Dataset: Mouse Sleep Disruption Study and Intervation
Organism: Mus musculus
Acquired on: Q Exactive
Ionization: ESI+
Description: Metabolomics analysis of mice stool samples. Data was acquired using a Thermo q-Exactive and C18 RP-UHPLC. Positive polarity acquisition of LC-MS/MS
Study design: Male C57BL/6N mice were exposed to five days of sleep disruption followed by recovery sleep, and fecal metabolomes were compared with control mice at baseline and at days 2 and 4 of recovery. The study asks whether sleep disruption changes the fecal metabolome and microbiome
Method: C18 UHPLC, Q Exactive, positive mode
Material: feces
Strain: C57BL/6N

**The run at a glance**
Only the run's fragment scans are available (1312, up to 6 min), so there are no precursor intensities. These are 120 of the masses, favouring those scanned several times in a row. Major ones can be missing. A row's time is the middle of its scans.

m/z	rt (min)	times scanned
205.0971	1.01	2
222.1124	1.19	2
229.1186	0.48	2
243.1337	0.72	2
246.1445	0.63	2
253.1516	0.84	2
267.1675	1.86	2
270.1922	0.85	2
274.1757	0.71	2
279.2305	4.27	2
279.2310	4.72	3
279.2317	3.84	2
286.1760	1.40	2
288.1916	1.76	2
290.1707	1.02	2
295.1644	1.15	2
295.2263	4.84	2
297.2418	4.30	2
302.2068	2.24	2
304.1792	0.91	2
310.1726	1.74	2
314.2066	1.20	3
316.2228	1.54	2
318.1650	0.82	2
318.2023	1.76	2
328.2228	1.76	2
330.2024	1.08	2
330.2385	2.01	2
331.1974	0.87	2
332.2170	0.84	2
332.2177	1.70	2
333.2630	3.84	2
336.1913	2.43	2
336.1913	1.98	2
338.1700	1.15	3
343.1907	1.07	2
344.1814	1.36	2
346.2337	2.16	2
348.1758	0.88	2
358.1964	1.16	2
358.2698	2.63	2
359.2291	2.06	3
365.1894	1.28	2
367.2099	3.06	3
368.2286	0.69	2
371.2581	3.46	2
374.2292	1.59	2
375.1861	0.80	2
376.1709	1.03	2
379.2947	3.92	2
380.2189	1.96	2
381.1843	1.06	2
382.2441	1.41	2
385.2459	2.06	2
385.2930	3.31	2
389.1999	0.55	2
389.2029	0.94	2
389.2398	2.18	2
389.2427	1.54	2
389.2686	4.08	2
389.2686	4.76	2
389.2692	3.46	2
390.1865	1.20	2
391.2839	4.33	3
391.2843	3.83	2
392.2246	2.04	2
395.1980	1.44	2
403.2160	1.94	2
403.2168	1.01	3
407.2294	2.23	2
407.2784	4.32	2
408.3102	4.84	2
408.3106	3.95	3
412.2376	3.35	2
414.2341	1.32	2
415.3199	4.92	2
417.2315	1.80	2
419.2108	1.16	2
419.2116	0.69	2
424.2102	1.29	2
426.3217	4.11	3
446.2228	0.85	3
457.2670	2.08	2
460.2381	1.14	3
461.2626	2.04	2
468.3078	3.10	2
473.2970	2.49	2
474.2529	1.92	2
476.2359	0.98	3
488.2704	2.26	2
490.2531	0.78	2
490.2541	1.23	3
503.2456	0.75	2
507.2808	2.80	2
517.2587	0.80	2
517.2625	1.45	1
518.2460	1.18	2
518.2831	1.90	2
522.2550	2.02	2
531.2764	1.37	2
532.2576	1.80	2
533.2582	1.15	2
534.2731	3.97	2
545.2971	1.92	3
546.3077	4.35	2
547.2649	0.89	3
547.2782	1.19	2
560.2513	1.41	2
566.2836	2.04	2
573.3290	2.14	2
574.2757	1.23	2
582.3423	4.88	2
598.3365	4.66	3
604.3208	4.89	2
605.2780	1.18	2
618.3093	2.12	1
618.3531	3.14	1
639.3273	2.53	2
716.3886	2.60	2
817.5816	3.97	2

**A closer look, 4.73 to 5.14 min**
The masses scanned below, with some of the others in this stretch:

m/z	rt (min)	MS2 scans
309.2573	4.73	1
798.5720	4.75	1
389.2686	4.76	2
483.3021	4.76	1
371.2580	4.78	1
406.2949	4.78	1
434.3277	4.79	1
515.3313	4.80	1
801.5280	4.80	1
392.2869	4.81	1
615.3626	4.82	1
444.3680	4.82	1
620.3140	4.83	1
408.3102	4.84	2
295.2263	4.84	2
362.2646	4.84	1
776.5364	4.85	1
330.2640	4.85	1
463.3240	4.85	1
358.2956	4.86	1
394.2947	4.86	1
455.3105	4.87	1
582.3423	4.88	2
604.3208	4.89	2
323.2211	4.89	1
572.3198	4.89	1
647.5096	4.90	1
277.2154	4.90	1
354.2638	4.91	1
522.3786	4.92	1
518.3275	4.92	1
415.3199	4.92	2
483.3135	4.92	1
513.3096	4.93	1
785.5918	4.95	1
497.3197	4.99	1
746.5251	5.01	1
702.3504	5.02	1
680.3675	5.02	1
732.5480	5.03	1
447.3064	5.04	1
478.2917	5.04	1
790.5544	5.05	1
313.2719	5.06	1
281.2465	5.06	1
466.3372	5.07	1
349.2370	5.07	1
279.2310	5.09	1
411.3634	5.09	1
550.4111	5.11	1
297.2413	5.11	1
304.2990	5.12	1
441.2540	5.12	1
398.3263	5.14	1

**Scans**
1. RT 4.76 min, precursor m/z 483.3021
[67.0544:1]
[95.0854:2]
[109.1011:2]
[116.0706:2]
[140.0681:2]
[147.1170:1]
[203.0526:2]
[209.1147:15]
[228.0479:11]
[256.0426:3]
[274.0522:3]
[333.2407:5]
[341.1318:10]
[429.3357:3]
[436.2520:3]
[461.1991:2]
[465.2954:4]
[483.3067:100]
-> Low-mass fragments fit 147.1170 C11H15+, 116.0706 C5H10NO2+, 109.1011 C8H13+, 95.0854 C7H11+, 67.0544 C5H7+.

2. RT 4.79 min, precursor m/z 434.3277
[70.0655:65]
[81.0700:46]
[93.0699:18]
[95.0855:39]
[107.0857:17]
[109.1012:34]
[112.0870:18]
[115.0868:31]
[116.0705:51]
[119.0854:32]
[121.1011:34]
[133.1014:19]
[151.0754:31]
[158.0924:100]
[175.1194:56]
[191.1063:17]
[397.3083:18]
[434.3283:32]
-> The ion is C26H44NO4+. This scan alone may not settle the call.
Peak assignments:
  81.0700 C6H9+
  93.0699 C7H9+
  95.0855 C7H11+
  107.0857 C8H11+
  109.1012 C8H13+
  119.0854 C9H11+
  121.1011 C9H13+
  133.1014 C10H13+
  151.0754 C9H11O2+
  191.1063 C12H15O2+
  434.3283 precursor

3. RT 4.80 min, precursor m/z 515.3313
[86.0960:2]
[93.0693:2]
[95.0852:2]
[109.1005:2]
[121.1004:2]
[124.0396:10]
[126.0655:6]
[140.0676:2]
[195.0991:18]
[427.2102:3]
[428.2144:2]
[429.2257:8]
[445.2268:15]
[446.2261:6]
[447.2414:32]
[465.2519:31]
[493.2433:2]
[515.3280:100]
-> Low-mass fragments fit 126.0655 C5H8N3O+, 124.0396 C6H6NO2+, 109.1005 C8H13+, 95.0852 C7H11+, 86.0960 C5H12N+.

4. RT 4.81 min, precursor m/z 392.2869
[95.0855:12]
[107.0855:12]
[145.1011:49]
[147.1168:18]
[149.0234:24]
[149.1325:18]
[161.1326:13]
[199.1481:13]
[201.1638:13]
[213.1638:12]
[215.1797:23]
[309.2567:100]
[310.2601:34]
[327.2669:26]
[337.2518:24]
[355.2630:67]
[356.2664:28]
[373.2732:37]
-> Tentatively 12-Ketolithocholic acid, CC(CCC(=O)O)C1CCC2C3CCC4CC(O)CCC4(C)C3CC(=O)C12C or a related isomer (C24H38O4, [M+H]+). Likely class: Steroids and steroid derivatives. The selected precursor is its M+1 isotope peak.

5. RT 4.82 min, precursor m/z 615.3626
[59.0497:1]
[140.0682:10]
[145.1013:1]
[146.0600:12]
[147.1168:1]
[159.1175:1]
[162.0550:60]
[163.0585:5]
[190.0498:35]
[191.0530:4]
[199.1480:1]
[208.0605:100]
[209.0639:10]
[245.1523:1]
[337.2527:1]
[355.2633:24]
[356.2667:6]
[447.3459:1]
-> Ion formula probably C34H51N2O8+. Likely class: Steroids and steroid derivatives.
Peak assignments:
  146.0600 C9H8NO+
  162.0550 C9H8NO2+
  190.0498 C10H8NO3+
  208.0605 C10H10NO4+
  355.2633 C24H35O2+

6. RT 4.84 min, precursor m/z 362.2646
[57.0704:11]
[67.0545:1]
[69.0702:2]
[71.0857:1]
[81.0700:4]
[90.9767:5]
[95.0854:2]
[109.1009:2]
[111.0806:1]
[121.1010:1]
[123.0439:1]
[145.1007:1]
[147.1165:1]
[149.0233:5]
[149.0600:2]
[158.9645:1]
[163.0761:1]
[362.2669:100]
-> Ion formula probably C20H37NNaO3+. This scan alone may not settle the call.
Peak assignments:
  57.0704 C4H9+
  67.0545 C5H7+
  69.0702 C5H9+
  71.0857 C5H11+
  81.0700 C6H9+
  95.0854 C7H11+
  109.1009 C8H13+
  111.0806 C7H11O+
  121.1010 C9H13+
  123.0439 C7H7O2+
  145.1007 C11H13+
  147.1165 C11H15+
  149.0600 C9H9O2+
  163.0761 C10H11O2+
  362.2669 precursor

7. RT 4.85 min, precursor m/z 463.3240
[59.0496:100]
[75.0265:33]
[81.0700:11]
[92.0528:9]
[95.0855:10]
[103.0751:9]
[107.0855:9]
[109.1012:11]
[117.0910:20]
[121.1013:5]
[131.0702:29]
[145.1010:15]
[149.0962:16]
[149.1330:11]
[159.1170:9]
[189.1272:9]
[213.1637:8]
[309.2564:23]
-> Low-mass fragments fit 159.1170 C12H15+, 149.1330 C11H17+, 149.0962 C10H13O+, 145.1010 C11H13+, 121.1013 C9H13+, 109.1012 C8H13+, 107.0855 C8H11+, 95.0855 C7H11+, 81.0700 C6H9+, 59.0496 C3H7O+. Candidate ion formulas, none certain: C28H47O3S+ 0.22.

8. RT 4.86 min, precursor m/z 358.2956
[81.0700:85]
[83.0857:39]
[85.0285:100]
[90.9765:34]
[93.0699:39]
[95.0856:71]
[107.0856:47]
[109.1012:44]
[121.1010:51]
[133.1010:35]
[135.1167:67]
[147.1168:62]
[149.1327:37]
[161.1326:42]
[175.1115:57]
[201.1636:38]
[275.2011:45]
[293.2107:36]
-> C20H40NO4+; most likely C20H36O4 as [M+NH4]+. No structure assigned. This scan alone may not settle the call.
Peak assignments:
  81.0700 C6H9+
  83.0857 C6H11+
  85.0285 C4H5O2+
  93.0699 C7H9+
  95.0856 C7H11+
  107.0856 C8H11+
  109.1012 C8H13+
  121.1010 C9H13+
  133.1010 C10H13+
  135.1167 C10H15+
  147.1168 C11H15+
  149.1327 C11H17+
  161.1326 C12H17+
  175.1115 C12H15O+

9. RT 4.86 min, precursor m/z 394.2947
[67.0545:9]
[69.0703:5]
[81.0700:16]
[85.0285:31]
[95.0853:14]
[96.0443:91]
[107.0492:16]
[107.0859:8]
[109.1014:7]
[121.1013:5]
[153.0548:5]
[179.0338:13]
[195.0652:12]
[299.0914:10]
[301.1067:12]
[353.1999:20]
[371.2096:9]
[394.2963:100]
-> Ion formula probably C23H40NO4+.
Peak assignments:
  67.0545 C5H7+
  69.0703 C5H9+
  81.0700 C6H9+
  85.0285 C4H5O2+
  95.0853 C7H11+
  96.0443 C5H6NO+
  107.0492 C7H7O+
  107.0859 C8H11+
  109.1014 C8H13+
  121.1013 C9H13+
  153.0548 C8H9O3+
  179.0338 C9H7O4+
  195.0652 C10H11O4+
  394.2963 precursor

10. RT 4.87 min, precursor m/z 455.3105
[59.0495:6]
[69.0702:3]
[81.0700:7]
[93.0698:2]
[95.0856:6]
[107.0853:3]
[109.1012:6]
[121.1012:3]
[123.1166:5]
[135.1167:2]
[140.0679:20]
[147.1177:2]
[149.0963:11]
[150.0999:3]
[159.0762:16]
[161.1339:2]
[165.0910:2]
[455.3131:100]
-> Low-mass fragments fit 159.0762 C6H11N2O3+, 149.0963 C10H13O+, 147.1177 C11H15+, 135.1167 C10H15+, 123.1166 C9H15+, 121.1012 C9H13+, 109.1012 C8H13+, 107.0853 C8H11+, 95.0856 C7H11+, 93.0698 C7H9+, 81.0700 C6H9+, 69.0702 C5H9+, 59.0495 C3H7O+.

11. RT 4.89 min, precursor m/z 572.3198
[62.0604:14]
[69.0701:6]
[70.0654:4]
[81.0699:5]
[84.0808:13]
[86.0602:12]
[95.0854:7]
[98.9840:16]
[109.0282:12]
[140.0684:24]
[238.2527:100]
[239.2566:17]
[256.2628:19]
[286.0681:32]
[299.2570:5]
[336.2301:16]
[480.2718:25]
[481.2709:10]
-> Low-mass fragments fit 95.0854 C7H11+, 86.0602 C4H8NO+, 84.0808 C5H10N+, 69.0701 C5H9+, 62.0604 C2H8NO+.

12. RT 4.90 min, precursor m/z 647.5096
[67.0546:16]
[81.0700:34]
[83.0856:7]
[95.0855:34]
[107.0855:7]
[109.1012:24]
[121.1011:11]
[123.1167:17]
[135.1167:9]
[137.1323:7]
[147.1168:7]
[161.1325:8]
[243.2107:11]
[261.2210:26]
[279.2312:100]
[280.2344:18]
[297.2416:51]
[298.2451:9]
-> Ion formula probably C36H71O9+. This ion alone may not settle the call.
Peak assignments:
  67.0546 C5H7+
  81.0700 C6H9+
  83.0856 C6H11+
  95.0855 C7H11+
  107.0855 C8H11+
  109.1012 C8H13+
  121.1011 C9H13+
  123.1167 C9H15+
  135.1167 C10H15+
  137.1323 C10H17+
  147.1168 C11H15+
  161.1325 C12H17+
  243.2107 C18H27+
  261.2210 C18H29O+
  279.2312 C18H31O2+
  297.2416 C18H33O3+

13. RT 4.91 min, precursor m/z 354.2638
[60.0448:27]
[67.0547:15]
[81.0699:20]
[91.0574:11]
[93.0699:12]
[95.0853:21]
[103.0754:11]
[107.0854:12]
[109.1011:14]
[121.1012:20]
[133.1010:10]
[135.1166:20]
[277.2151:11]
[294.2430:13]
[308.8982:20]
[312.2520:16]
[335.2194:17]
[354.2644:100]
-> The ion is C20H36NO4+.
Peak assignments:
  60.0448 C2H6NO+
  67.0547 C5H7+
  81.0699 C6H9+
  93.0699 C7H9+
  95.0853 C7H11+
  103.0754 C5H11O2+
  107.0854 C8H11+
  109.1011 C8H13+
  121.1012 C9H13+
  133.1010 C10H13+
  135.1166 C10H15+
  277.2151 C18H29O2+ (loss of C2H7NO2)
  294.2430 C18H32NO2+ (loss of C2H4O2)
  312.2520 C18H34NO3+ (loss of C2H2O)
  354.2644 precursor

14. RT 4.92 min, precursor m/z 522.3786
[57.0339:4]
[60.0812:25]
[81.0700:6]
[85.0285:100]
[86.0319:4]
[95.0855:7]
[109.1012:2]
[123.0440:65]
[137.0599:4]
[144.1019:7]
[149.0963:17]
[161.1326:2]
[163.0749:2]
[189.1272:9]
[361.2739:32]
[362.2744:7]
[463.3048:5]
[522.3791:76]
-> C30H52NO6+; most likely C30H51NO6 as [M+H]+. No structure assigned. Likely class: Fatty Acyls.
Candidates for C30H51NO6 [M+H]+, with the chance of each:
  C[N+](C)(C)CC(CC(=O)[O-])OC(=O)CCCCCCCCCCCCCCCCc1cc(O)cc(O)c1 (in silico) (18%)
  CC(CCCCCCCCCCCCCCc1cc(O)cc(O)c1)C(=O)OC(CC(=O)[O-])C[N+](C)(C)C (in silico) (3%)
  none of these (79%)
Peak assignments:
  57.0339 C3H5O+
  60.0812 C3H10N+
  81.0700 C6H9+
  85.0285 C4H5O2+
  95.0855 C7H11+
  123.0440 C7H7O2+
  137.0599 C8H9O2+
  144.1019 C7H14NO2+
  149.0963 C10H13O+
  189.1272 C13H17O+
  361.2739 C23H37O3+
  463.3048 C27H43O6+ (loss of C3H9N)
  522.3791 precursor

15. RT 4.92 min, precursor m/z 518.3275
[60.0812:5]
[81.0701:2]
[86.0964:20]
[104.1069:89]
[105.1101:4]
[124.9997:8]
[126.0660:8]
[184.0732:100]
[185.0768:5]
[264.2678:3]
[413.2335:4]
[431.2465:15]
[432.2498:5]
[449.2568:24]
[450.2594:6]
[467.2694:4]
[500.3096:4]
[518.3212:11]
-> C26H49NO7P+; most likely C26H48NO7P as [M+H]+. No structure assigned. Likely class: Glycerophospholipids.
Peak assignments:
  60.0812 C3H10N+
  86.0964 C5H12N+
  104.1069 C5H14NO+
  124.9997 C2H6O4P+
  184.0732 C5H15NO4P+
  518.3212 precursor

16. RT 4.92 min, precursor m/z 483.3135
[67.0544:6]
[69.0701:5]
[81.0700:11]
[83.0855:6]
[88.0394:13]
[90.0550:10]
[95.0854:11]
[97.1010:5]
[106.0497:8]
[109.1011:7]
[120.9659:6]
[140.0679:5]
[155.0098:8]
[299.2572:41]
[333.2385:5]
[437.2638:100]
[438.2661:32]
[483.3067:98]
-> Low-mass fragments fit 109.1011 C8H13+, 106.0497 C3H8NO3+, 97.1010 C7H13+, 95.0854 C7H11+, 90.0550 C3H8NO2+, 88.0394 C3H6NO2+, 83.0855 C6H11+, 81.0700 C6H9+, 69.0701 C5H9+, 67.0544 C5H7+.

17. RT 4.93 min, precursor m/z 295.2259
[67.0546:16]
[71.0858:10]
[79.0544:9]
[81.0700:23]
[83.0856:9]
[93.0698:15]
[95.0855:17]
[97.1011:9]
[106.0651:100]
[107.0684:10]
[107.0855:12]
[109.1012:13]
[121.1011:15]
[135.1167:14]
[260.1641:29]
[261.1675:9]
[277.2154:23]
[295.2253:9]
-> The ion is C18H31O3+.
Peak assignments:
  67.0546 C5H7+
  71.0858 C5H11+
  79.0544 C6H7+
  81.0700 C6H9+
  83.0856 C6H11+
  93.0698 C7H9+
  95.0855 C7H11+
  97.1011 C7H13+
  107.0855 C8H11+
  109.1012 C8H13+
  121.1011 C9H13+
  135.1167 C10H15+
  277.2154 C18H29O2+ (loss of H2O)
  295.2253 precursor

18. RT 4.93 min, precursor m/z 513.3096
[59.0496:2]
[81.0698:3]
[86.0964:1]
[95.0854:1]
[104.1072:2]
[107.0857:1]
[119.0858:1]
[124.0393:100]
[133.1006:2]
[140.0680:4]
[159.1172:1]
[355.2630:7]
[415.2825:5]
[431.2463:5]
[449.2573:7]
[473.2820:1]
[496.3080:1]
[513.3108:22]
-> Candidate ion formulas, none certain: C25H45N4O5S+ 0.13.

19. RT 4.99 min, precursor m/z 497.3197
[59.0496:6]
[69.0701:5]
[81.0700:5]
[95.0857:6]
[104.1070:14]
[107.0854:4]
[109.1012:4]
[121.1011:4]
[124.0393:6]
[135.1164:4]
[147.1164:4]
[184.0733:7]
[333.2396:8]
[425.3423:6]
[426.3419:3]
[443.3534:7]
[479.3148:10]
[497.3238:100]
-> Low-mass fragments fit 147.1164 C11H15+, 135.1164 C10H15+, 121.1011 C9H13+, 109.1012 C8H13+, 107.0854 C8H11+, 104.1070 C5H14NO+, 95.0857 C7H11+, 81.0700 C6H9+, 69.0701 C5H9+, 59.0496 C3H7O+.

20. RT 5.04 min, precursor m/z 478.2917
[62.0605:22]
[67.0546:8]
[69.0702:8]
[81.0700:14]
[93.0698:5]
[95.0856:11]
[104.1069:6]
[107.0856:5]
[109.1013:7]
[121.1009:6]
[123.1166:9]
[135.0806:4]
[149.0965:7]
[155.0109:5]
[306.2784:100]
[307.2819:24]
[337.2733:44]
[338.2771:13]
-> Fragments are those of a lysophosphatidylethanolamine. Mass fits LPE 18:2, C23H44NO7P, as [M+H]+.
Peak assignments:
  62.0605 C2H8NO+
  67.0546 C5H7+
  69.0702 C5H9+
  81.0700 C6H9+
  93.0698 C7H9+
  95.0856 C7H11+
  107.0856 C8H11+
  109.1013 C8H13+
  121.1009 C9H13+
  123.1166 C9H15+
  135.0806 C9H11O+
  149.0965 C10H13O+
  155.0109 C3H8O5P+
  306.2784 C20H36NO+
  337.2733 C21H37O3+

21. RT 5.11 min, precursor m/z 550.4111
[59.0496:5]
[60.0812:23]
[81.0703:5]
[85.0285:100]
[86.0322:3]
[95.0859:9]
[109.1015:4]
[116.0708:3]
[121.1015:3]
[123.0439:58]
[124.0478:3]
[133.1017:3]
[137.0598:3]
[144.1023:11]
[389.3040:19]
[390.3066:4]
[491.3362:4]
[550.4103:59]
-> C32H56NO6+; most likely C32H55NO6 as [M+H]+. No structure assigned. Likely class: Fatty Acyls.
Candidates for C32H55NO6 [M+H]+, with the chance of each:
  C[N+](C)(C)CC(CC(=O)[O-])OC(=O)CCCCCCCCCCCCCCCCCCc1cc(O)cc(O)c1 (in silico) (23%)
  none of these (77%)
Peak assignments:
  59.0496 C3H7O+
  60.0812 C3H10N+
  81.0703 C6H9+
  85.0285 C4H5O2+
  95.0859 C7H11+
  109.1015 C8H13+
  123.0439 C7H7O2+
  144.1023 C7H14NO2+
  389.3040 C25H41O3+
  491.3362 C29H47O6+ (loss of C3H9N)
  550.4103 precursor

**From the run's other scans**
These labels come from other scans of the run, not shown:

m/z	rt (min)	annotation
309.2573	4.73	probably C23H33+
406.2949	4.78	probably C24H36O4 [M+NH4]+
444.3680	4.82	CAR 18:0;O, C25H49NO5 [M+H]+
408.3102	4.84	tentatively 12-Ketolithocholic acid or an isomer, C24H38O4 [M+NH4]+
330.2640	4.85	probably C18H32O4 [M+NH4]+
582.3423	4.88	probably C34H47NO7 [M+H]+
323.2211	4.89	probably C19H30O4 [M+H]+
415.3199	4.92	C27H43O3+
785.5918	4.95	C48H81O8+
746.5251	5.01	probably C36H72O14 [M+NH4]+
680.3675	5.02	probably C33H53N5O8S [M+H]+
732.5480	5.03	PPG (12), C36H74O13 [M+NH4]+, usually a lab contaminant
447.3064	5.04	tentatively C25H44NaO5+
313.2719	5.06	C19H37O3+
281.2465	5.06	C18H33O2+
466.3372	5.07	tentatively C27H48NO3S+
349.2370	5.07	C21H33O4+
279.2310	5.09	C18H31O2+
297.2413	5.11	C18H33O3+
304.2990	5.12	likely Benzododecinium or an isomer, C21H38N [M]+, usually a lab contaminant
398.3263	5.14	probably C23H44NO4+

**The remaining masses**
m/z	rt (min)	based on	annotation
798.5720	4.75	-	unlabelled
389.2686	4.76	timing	probably [M+H]+ of the molecule that gives 406.2949 (C24H36O4)
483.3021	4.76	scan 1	unlabelled
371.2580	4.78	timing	probably [M+H-H2O]+ of the molecule that gives 406.2949 (C24H36O4)
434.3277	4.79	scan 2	probably C26H44NO4+
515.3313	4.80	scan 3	unlabelled
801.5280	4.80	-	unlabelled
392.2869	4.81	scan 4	perhaps an isotope peak of C24H39O4+
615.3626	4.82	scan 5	tentatively C34H51N2O8+
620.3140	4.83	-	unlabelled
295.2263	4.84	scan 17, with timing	probably [M+H-H2O]+ of the molecule that gives 330.2640 (C18H32O4)
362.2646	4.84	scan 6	tentatively C20H37NNaO3+
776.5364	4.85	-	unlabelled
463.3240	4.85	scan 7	unlabelled
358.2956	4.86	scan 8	probably C20H36O4 [M+NH4]+
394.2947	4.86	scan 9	tentatively C23H40NO4+
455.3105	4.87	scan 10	unlabelled
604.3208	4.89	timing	probably [M+Na]+ of the molecule that gives 582.3423 (C34H47NO7)
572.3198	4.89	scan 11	unlabelled
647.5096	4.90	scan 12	tentatively C36H71O9+
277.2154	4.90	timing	probably [M+H-2H2O]+ of the molecule that gives 330.2640 (C18H32O4)
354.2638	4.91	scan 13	C20H36NO4+
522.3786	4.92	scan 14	probably C30H51NO6 [M+H]+
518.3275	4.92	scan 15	probably C26H48NO7P [M+H]+
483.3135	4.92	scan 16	unlabelled
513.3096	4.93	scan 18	unlabelled
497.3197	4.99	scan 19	unlabelled
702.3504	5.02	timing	probably [M+Na]+ of the molecule that gives 680.3675 (C33H53N5O8S)
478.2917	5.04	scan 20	LPE 18:2, C23H44NO7P [M+H]+
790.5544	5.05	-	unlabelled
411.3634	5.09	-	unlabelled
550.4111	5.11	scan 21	probably C32H55NO6 [M+H]+
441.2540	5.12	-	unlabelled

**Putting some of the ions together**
- At 4.78 min, 3 masses probably come from one molecule, C24H36O4: 406.2949 [M+NH4]+, 389.2686 [M+H]+ and 371.2580 [M+H-H2O]+.
- At 4.85 min, 3 masses probably come from one molecule, C18H32O4: 330.2640 [M+NH4]+, 295.2263 [M+H-H2O]+ and 277.2154 [M+H-2H2O]+.
- At 4.88 min, 2 masses probably come from one molecule, C34H47NO7: 582.3423 [M+H]+ and 604.3208 [M+Na]+.
- At 5.02 min, 2 masses probably come from one molecule, C33H53N5O8S: 680.3675 [M+H]+ and 702.3504 [M+Na]+.